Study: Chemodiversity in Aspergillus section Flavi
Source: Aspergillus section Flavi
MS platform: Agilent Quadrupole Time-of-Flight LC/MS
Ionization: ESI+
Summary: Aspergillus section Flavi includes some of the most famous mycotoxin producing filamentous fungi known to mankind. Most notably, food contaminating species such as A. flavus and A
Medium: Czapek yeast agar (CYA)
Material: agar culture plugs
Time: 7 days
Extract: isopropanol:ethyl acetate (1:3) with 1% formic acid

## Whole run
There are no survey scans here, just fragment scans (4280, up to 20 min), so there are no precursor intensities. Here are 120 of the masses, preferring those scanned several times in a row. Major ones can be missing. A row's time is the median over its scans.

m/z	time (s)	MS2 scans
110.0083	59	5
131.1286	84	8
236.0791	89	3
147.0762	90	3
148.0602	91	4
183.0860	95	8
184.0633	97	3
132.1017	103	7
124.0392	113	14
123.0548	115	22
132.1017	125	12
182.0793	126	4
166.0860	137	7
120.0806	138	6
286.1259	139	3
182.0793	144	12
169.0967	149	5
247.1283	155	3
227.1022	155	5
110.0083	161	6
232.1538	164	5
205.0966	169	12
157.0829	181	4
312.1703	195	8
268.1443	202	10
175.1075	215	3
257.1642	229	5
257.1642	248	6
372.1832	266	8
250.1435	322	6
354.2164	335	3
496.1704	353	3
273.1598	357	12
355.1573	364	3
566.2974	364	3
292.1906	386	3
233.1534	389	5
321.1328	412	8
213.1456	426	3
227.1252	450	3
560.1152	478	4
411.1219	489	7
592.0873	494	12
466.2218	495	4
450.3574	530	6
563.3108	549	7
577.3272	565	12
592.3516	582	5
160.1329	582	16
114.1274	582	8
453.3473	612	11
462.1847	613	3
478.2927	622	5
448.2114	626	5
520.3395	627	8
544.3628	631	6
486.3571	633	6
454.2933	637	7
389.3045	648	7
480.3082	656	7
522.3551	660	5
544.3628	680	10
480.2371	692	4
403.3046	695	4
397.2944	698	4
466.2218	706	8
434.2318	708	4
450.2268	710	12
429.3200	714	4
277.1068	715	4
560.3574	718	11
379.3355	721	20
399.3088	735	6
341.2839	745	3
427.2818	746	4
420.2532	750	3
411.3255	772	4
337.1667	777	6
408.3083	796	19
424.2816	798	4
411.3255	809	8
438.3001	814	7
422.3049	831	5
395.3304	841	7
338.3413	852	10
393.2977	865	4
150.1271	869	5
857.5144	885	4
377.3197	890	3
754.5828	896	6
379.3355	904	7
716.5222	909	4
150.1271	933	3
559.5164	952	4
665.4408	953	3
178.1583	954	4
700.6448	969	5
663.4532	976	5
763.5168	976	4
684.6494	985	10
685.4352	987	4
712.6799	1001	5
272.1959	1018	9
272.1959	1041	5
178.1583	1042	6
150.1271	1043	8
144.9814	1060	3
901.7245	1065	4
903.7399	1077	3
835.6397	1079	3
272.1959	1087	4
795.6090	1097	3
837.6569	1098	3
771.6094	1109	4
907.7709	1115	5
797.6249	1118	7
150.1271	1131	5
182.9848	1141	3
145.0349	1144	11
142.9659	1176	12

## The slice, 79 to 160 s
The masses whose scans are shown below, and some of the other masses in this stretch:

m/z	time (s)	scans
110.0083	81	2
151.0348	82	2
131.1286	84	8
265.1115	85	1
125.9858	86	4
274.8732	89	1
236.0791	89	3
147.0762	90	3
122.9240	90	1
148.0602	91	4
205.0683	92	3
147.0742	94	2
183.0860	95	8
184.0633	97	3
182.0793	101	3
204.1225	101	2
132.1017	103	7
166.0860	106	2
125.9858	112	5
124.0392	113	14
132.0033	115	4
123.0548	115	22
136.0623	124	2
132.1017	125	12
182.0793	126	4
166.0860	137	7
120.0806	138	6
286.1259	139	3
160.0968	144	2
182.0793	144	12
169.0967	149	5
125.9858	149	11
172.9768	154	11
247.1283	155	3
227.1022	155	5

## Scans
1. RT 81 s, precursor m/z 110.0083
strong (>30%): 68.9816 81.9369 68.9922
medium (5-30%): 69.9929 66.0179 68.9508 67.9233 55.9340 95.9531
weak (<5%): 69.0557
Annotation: Tentative composition CH4NO5+. Some main peaks are unassigned, so the spectrum may be mixed.

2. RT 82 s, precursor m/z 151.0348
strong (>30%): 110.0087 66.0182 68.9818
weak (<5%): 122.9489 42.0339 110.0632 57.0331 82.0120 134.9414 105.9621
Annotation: Tentative composition C3H7N2O5+. This ion alone may not settle the call.
Peak assignments:
  m/z 110.0087 CH4NO5+ (loss of C2H3N)

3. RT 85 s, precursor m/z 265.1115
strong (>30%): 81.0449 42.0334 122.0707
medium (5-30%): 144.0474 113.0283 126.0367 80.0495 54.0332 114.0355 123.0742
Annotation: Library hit: Thiamine; C12H17N4OS; [M]+; C(c1cnc(C)nc1N)[n+]1csc(CCO)c1C. Class: Diazines.
Peak assignments:
  m/z 42.0334 C2H4N+
  m/z 54.0332 C3H4N+
  m/z 80.0495 C5H6N+ (loss of C7H11N3OS)
  m/z 81.0449 C4H5N2+ (loss of C8H12N2OS)
  m/z 122.0707 C6H8N3+ (*Cc1cnc(C)nc1N)
  m/z 126.0367 C6H8NS+ (loss of C6H9N3O)
  m/z 144.0474 C6H10NOS+ (loss of C6H7N3)

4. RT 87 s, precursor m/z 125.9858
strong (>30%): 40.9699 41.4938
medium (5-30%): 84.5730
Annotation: Likely inorganic or metal-containing ion. A better scan would help confirm this.

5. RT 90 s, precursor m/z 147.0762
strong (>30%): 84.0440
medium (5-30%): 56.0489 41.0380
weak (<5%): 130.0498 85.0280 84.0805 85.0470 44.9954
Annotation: [M+H]+, C5H10N2O3, N=C(O)CCC(N)C(=O)O, Glutamine [level 2]. Belongs to Organic acids and derivatives / Carboxylic acids and derivatives.
Peak assignments:
  m/z 41.0380 C3H5+ (loss of C2H6N2O3)
  m/z 56.0489 C3H6N+ (loss of C2H5NO3)
  m/z 84.0440 C4H6NO+ (loss of CH5NO2)
  m/z 85.0280 C4H5O2+ (loss of CH6N2O)
  m/z 130.0498 C5H8NO3+ (loss of NH3)

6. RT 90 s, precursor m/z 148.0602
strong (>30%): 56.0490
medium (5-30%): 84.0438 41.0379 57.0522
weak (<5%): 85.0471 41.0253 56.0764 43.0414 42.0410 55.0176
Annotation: Composition C5H10NO4+; not identified further. Likely class: Carboxylic acids and derivatives.
Peak assignments:
  m/z 41.0379 C3H5+ (loss of C2H5NO4)
  m/z 56.0490 C3H6N+ (loss of C2H4O4)
  m/z 84.0438 C4H6NO+ (loss of CH2O2 + H2O)

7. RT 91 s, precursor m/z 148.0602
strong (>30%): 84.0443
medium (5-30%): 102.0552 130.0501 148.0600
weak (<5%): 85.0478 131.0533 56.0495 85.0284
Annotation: Level 2: glutamic acid | C5H9NO4 | [M+H]+ | OC(=O)CCC(N)C(=O)O.
Peak assignments:
  m/z 56.0495 C3H6N+ (loss of C2H4O4)
  m/z 84.0443 C4H6NO+ (loss of CH2O2 + H2O)
  m/z 85.0284 C4H5O2+ (loss of CH5NO2)
  m/z 102.0552 C4H8NO2+ (loss of CH2O2)
  m/z 130.0501 C5H8NO3+ (loss of H2O)
  m/z 148.0600 C5H10NO4+ (precursor)

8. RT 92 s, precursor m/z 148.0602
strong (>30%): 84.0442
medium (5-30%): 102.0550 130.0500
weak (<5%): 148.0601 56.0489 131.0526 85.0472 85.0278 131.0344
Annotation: [M+H]+ of glutamic acid (C5H9NO4); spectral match. O=C(O)CCC(N)C(=O)O. Class: Carboxylic acids and derivatives.
Peak assignments:
  m/z 56.0489 C3H6N+ (loss of C2H4O4)
  m/z 84.0442 C4H6NO+ (loss of CH2O2 + H2O)
  m/z 85.0278 C4H5O2+ (loss of CH5NO2)
  m/z 102.0550 C4H8NO2+ (loss of CH2O2)
  m/z 130.0500 C5H8NO3+ (loss of H2O)
  m/z 148.0601 C5H10NO4+ (precursor)

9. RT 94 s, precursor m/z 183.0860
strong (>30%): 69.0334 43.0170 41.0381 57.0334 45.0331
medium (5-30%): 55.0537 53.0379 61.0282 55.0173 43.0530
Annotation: Level 3: C6H14O6 | [M+H]+ | Mannitol or isomer | OCC(O)C(O)C(O)C(O)CO.
Peak assignments:
  m/z 41.0381 C3H5+
  m/z 43.0170 C2H3O+
  m/z 45.0331 C2H5O+ (loss of C4H10O5)
  m/z 53.0379 C4H5+
  m/z 55.0173 C3H3O+
  m/z 55.0537 C4H7+
  m/z 57.0334 C3H5O+
  m/z 61.0282 C2H5O2+ (loss of C4H10O4)
  m/z 69.0334 C4H5O+

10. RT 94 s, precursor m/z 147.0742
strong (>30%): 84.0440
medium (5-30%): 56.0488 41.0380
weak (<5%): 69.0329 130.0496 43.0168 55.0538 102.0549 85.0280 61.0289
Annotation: By mass alone: 84.0440 C4H6NO+, 56.0488 C3H6N+, 41.0380 C3H5+.

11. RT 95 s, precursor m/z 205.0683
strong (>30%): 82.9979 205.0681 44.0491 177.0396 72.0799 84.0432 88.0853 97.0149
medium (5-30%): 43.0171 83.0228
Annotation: Comes out with scan 9, and together they fit one molecule, C6H14O6, as [M+H]+ there and [M+Na]+ here. So this ion is probably C6H14NaO6+.

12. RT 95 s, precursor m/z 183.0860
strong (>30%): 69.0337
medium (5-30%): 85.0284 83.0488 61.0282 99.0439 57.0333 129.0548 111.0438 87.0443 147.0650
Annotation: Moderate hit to Mannitol, OC(CO)C(O)C(O)C(O)CO; C6H14O6 as [M+H]+. The formula is firmer than the structure.
Peak assignments:
  m/z 57.0333 C3H5O+
  m/z 61.0282 C2H5O2+ (loss of C4H10O4)
  m/z 69.0337 C4H5O+
  m/z 83.0488 C5H7O+
  m/z 85.0284 C4H5O2+
  m/z 87.0443 C4H7O2+
  m/z 99.0439 C5H7O2+
  m/z 111.0438 C6H7O2+
  m/z 129.0548 C6H9O3+ (loss of 3 H2O)
  m/z 147.0650 C6H11O4+ (loss of 2 H2O)

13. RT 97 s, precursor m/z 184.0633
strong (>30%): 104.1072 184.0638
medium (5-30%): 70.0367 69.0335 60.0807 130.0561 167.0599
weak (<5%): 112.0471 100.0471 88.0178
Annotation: [M+H]+ of C5H13NO4S, probably choline sulfate, C[N+](C)(C)CCOS(=O)(=O)[O-]. Likely class: Organic sulfuric acids and derivatives. A better scan would help confirm this.
Peak assignments:
  m/z 60.0807 C3H10N+ protonated trimethylamine
  m/z 69.0335 C4H5O+
  m/z 104.1072 C5H14NO+ choline
  m/z 184.0638 C5H14NO4S+ (precursor)
Structure candidates for C5H13NO4S [M+H]+, most likely first:
  choline sulfate, C[N+](C)(C)CCOS(=O)(=O)[O-]: 0.78
  something else: 0.22

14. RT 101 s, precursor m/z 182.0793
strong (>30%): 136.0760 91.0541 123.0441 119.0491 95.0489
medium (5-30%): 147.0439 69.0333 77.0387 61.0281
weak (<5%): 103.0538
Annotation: By mass alone: 123.0441 C7H7O2+, 95.0489 C6H7O+, 91.0541 C7H7+, 77.0387 C6H5+, 69.0333 C4H5O+, 61.0281 C2H5O2+.

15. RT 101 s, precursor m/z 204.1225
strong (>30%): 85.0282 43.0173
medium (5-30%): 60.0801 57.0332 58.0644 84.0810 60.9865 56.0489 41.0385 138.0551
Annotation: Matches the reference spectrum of Acetylcarnitine. Formula C9H17NO4, ion [M+H]+, structure CC(=O)OC(CC(=O)[O-])C[N+](C)(C)C. Class: Fatty Acyls.
Peak assignments:
  m/z 41.0385 C3H5+ (loss of C6H13NO4)
  m/z 43.0173 C2H3O+ (loss of C7H15NO3)
  m/z 57.0332 C3H5O+ (loss of C6H13NO3)
  m/z 58.0644 C3H8N+ dimethyliminium
  m/z 60.0801 C3H10N+ protonated trimethylamine
  m/z 84.0810 C5H10N+ (loss of C4H8O4)
  m/z 85.0282 C4H5O2+ acylcarnitine marker

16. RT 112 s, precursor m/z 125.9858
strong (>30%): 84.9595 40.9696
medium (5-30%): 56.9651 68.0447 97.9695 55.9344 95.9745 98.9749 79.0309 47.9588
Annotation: Likely inorganic or metal-containing ion.

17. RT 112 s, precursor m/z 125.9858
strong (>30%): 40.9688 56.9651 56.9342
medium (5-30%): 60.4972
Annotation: Likely inorganic or metal-containing ion. A better scan would help confirm this.

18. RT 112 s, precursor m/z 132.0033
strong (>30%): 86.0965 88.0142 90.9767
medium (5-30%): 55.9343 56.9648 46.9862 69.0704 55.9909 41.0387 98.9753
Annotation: Reads as salt cluster ion (C3H4NO2Na2+). A better scan would help confirm this.

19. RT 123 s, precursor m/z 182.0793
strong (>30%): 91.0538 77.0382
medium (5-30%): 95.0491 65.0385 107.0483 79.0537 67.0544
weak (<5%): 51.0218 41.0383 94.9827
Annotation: Mass differences fit C2H5NO2 to 107.0483. By mass alone: 95.0491 C6H7O+, 91.0538 C7H7+, 79.0537 C6H7+, 77.0382 C6H5+, 67.0544 C5H7+, 65.0385 C5H5+.

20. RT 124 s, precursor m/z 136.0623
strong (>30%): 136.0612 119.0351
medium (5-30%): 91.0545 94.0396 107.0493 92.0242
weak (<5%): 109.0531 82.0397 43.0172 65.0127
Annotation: Composition C5H6N5+; not identified further.
Peak assignments:
  m/z 65.0127 C3HN2+ (loss of C2H5N3)
  m/z 82.0397 C3H4N3+ (loss of C2H2N2)
  m/z 92.0242 C4H2N3+ (loss of CH4N2)
  m/z 94.0396 C4H4N3+ (loss of CH2N2)
  m/z 119.0351 C5H3N4+ (loss of NH3)
  m/z 136.0612 C5H6N5+ (precursor)

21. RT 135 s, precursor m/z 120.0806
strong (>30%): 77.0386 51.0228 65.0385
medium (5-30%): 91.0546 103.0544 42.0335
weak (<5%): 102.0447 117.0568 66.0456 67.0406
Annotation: Composition C8H10N+; not identified further. Likely class: Benzene and substituted derivatives.
Peak assignments:
  m/z 42.0335 C2H4N+ (loss of C6H6)
  m/z 51.0228 C4H3+ (loss of C4H7N)
  m/z 65.0385 C5H5+ (loss of C3H5N)
  m/z 77.0386 C6H5+ (loss of C2H5N)
  m/z 91.0546 C7H7+ (loss of CH3N)
  m/z 103.0544 C8H7+ (loss of NH3)

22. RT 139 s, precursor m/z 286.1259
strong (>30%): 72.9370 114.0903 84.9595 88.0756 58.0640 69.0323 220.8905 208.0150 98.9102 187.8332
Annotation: Composition C11H21NNaO6+; not identified further. This ion alone may not settle the call. Some main peaks are unassigned, so the spectrum may be mixed.

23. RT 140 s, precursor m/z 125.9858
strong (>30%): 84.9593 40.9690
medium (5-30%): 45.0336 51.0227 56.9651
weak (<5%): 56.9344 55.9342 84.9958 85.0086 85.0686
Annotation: Likely inorganic or metal-containing ion.

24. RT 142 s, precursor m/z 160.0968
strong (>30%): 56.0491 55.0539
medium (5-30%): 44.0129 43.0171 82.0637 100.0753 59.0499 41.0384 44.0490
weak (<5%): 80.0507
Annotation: [M+H]+ of C7H13NO3, probably C2:0 N-Acyl 5-aminovaleric acid, CC(=O)NCCCCC(=O)O. Likely class: Fatty Acyls.
Peak assignments:
  m/z 41.0384 C3H5+ (loss of C4H9NO3)
  m/z 43.0171 C2H3O+ (loss of C5H11NO2)
  m/z 44.0129 CH2NO+ (loss of C6H12O2)
  m/z 44.0490 C2H6N+ (loss of C5H8O3)
  m/z 55.0539 C4H7+ (loss of C3H7NO3)
  m/z 56.0491 C3H6N+ (loss of C4H8O3)
  m/z 59.0499 C3H7O+ (loss of C4H7NO2)
  m/z 100.0753 C5H10NO+ (*CCCNC(C)=O)
Structure candidates for C7H13NO3 [M+H]+, most likely first:
  C2:0 N-Acyl 5-aminovaleric acid, CC(=O)NCCCCC(=O)O: 0.75
  something else: 0.25

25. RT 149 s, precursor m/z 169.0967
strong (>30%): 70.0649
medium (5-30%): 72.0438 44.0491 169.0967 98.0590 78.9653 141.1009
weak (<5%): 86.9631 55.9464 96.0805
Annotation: C8H13N2O2+; most likely C8H12N2O2 as [M+H]+. No structure assigned. A better scan would help confirm this.
Peak assignments:
  m/z 44.0491 C2H6N+ (loss of C6H7NO2)
  m/z 70.0649 C4H8N+ (loss of C4H5NO2)
  m/z 72.0438 C3H6NO+ (loss of C5H7NO)
  m/z 96.0805 C6H10N+ (loss of C2H3NO2)
  m/z 98.0590 C5H8NO+ (loss of C3H5NO)
  m/z 169.0967 C8H13N2O2+ (precursor)
Structure candidates for C8H12N2O2 [M+H]+, most likely first:
  Cyclo(-Ala-Pro), CC1N=C(O)C2CCCN2C1=O: 0.31
  CN1CC(=O)N2CCCC2C1=O: 0.05
  something else: 0.64

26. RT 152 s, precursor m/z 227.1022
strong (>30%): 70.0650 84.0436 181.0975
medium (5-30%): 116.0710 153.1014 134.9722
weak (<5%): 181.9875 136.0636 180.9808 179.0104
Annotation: [M+H]+ of C10H14N2O4; a weak lead is Cyclo(Pro-Glu), O=C(O)CCC1NC(=O)C2CCCN2C1=O or something close to it.
Peak assignments:
  m/z 70.0650 C4H8N+ (loss of C6H7NO4)
  m/z 84.0436 C4H6NO+ (loss of C6H9NO3)
  m/z 116.0710 C5H10NO2+ (loss of C5H5NO2)
  m/z 153.1014 C8H13N2O+ (loss of C2H2O3)
  m/z 181.0975 C9H13N2O2+ (loss of CH2O2)

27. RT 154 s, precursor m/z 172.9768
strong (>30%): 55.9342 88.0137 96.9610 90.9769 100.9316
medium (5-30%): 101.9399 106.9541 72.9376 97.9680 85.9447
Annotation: Likely inorganic or metal-containing ion.

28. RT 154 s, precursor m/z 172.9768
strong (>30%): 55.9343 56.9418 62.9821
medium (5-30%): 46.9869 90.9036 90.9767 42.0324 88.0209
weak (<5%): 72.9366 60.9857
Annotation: Likely inorganic or metal-containing ion.

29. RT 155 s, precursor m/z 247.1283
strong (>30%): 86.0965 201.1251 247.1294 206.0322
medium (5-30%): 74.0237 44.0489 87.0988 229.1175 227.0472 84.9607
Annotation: C10H19N2O5+; most likely C10H18N2O5 as [M+H]+. No structure assigned.
Peak assignments:
  m/z 44.0489 C2H6N+
  m/z 74.0237 C2H4NO2+ (loss of C8H15NO3)
  m/z 86.0965 C5H12N+ (loss of C5H7NO5)
  m/z 229.1175 C10H17N2O4+ (loss of H2O)
  m/z 247.1294 C10H19N2O5+ (precursor)
Structure candidates for C10H18N2O5 [M+H]+, most likely first:
  Ile-Asp, CCC(C)C(N)C(=O)NC(CC(=O)O)C(=O)O: 0.19
  Leu-Asp, CC(C)CC(N)C(=O)NC(CC(=O)O)C(=O)O: 0.10
  beta-Aspartylleucine, CC(C)CC(NC(=O)CC(N)C(=O)O)C(=O)O: 0.07
  Asp-Ile, CCC(C)C(NC(=O)C(N)CC(=O)O)C(=O)O: 0.03
  CCCNC(C)C(=O)NC(CC(=O)O)C(=O)O (in silico): 0.03
  something else: 0.58

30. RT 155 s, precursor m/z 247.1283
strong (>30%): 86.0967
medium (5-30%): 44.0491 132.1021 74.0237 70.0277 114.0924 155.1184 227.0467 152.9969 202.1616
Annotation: C10H19N2O5+; most likely C10H18N2O5 as [M+H]+. No structure assigned. A better scan would help confirm this.
Peak assignments:
  m/z 44.0491 C2H6N+
  m/z 70.0277 C3H4NO+ (loss of C7H15NO4)
  m/z 74.0237 C2H4NO2+ (loss of C8H15NO3)
  m/z 86.0967 C5H12N+ (loss of C5H7NO5)
  m/z 132.1021 C6H14NO2+ (loss of C4H5NO3)
  m/z 155.1184 C8H15N2O+ (loss of C2H4O4)
Structure candidates for C10H18N2O5 [M+H]+, most likely first:
  beta-Aspartylleucine, CC(C)CC(NC(=O)CC(N)C(=O)O)C(=O)O: 0.38
  Asp-Ile, CCC(C)C(NC(=O)C(N)CC(=O)O)C(=O)O: 0.03
  something else: 0.59

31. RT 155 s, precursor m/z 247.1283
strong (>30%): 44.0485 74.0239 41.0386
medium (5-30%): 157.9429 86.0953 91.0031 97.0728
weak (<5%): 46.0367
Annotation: C10H19N2O5+; most likely C10H18N2O5 as [M+H]+. No structure assigned. A better scan would help confirm this.
Peak assignments:
  m/z 41.0386 C3H5+
  m/z 44.0485 C2H6N+
  m/z 74.0239 C2H4NO2+ (loss of C8H15NO3)
  m/z 86.0953 C5H12N+ (loss of C5H7NO5)
  m/z 91.0031 C2H3O4+ (loss of C8H16N2O)
Structure candidates for C10H18N2O5 [M+H]+, most likely first:
  beta-Aspartylleucine, CC(C)CC(NC(=O)CC(N)C(=O)O)C(=O)O: 0.32
  something else: 0.68

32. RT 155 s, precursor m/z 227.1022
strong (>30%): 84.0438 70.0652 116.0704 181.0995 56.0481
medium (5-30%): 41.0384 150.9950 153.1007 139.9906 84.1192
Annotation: C10H15N2O4+; most likely C10H14N2O4 as [M+H]+. No structure assigned. A better scan would help confirm this.
Peak assignments:
  m/z 41.0384 C3H5+ (loss of C7H10N2O4)
  m/z 70.0652 C4H8N+ (loss of C6H7NO4)
  m/z 84.0438 C4H6NO+ (loss of C6H9NO3)
  m/z 116.0704 C5H10NO2+ (loss of C5H5NO2)
Structure candidates for C10H14N2O4 [M+H]+, most likely first:
  Cyclo(Pro-Glu), O=C(O)CCC1NC(=O)C2CCCN2C1=O: 0.38
  something else: 0.62

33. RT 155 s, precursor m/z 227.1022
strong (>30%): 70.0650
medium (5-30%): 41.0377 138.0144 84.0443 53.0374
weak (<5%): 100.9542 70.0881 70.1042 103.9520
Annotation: C10H15N2O4+; most likely C10H14N2O4 as [M+H]+. No structure assigned.
Peak assignments:
  m/z 41.0377 C3H5+ (loss of C7H10N2O4)
  m/z 70.0650 C4H8N+ (loss of C6H7NO4)
  m/z 84.0443 C4H6NO+ (loss of C6H9NO3)
Structure candidates for C10H14N2O4 [M+H]+, most likely first:
  Cyclo(Pro-Glu), O=C(O)CCC1NC(=O)C2CCCN2C1=O: 0.42
  something else: 0.58

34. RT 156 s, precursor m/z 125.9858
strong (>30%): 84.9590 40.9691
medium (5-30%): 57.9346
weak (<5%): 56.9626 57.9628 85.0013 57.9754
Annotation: Likely inorganic or metal-containing ion. A better scan would help confirm this.

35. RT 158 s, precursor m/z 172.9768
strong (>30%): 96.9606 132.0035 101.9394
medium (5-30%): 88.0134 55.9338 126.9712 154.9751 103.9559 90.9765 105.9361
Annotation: Likely inorganic or metal-containing ion.

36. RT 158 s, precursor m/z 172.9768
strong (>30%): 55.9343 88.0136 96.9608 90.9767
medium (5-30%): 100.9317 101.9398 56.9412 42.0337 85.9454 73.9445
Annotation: Likely inorganic or metal-containing ion.

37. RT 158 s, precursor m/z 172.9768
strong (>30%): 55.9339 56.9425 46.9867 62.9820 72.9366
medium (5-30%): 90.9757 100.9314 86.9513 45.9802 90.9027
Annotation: Likely inorganic or metal-containing ion.

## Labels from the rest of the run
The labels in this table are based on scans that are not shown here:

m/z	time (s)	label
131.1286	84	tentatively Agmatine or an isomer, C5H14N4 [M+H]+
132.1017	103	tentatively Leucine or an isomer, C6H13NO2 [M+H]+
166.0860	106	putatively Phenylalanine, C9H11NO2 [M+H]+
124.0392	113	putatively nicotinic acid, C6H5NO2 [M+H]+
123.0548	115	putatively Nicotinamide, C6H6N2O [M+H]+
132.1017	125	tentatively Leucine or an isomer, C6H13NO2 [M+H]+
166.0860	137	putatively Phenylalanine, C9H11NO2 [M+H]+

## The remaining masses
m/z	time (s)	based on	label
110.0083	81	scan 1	tentatively CH4NO5+ (the spectrum may be mixed)
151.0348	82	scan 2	tentatively C3H7N2O5+
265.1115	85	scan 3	putatively Thiamine, C12H17N4OS [M]+
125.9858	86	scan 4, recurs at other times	probably an inorganic or metal-containing ion (perhaps background, or a peak's tail)
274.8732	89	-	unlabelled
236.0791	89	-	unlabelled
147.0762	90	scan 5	putatively Glutamine, C5H10N2O3 [M+H]+
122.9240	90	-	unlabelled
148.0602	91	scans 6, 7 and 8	putatively glutamic acid, C5H9NO4 [M+H]+
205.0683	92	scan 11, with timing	probably [M+Na]+ of the molecule that gives 183.0860 (tentatively Mannitol or an isomer)
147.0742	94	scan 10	unlabelled
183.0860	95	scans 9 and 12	tentatively Mannitol or an isomer, C6H14O6 [M+H]+
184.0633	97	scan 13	likely choline sulfate, C5H13NO4S [M+H]+
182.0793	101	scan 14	unlabelled
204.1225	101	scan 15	putatively Acetylcarnitine, C9H17NO4 [M+H]+
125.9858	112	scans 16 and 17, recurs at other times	probably an inorganic or metal-containing ion (perhaps background, or a peak's tail)
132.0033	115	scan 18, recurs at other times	probably a salt cluster ion (perhaps background, or a peak's tail)
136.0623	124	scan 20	C5H6N5+
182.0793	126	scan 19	unlabelled
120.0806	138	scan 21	C8H10N+
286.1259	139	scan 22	probably C11H21NNaO6+ (the spectrum may be mixed)
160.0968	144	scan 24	likely C2:0 N-Acyl 5-aminovaleric acid, C7H13NO3 [M+H]+
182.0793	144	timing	probably [M+Na]+ of the molecule that gives 160.0968 (likely C2:0 N-Acyl 5-aminovaleric acid)
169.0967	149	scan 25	probably C8H12N2O2 [M+H]+
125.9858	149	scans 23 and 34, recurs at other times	probably an inorganic or metal-containing ion (perhaps background, or a peak's tail)
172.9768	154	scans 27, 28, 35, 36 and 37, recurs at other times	probably an inorganic or metal-containing ion (perhaps background, or a peak's tail)
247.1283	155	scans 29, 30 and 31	probably C10H18N2O5 [M+H]+
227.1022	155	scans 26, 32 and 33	tentatively Cyclo(Pro-Glu) or an isomer, C10H14N2O4 [M+H]+

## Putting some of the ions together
- At 95 s, 2 masses probably come from one molecule, tentatively Mannitol or an isomer (C6H14O6): 183.0860 [M+H]+ and 205.0683 [M+Na]+.
- At 144 s, 2 masses probably come from one molecule, likely C2:0 N-Acyl 5-aminovaleric acid (C7H13NO3): 160.0968 [M+H]+ and 182.0793 [M+Na]+.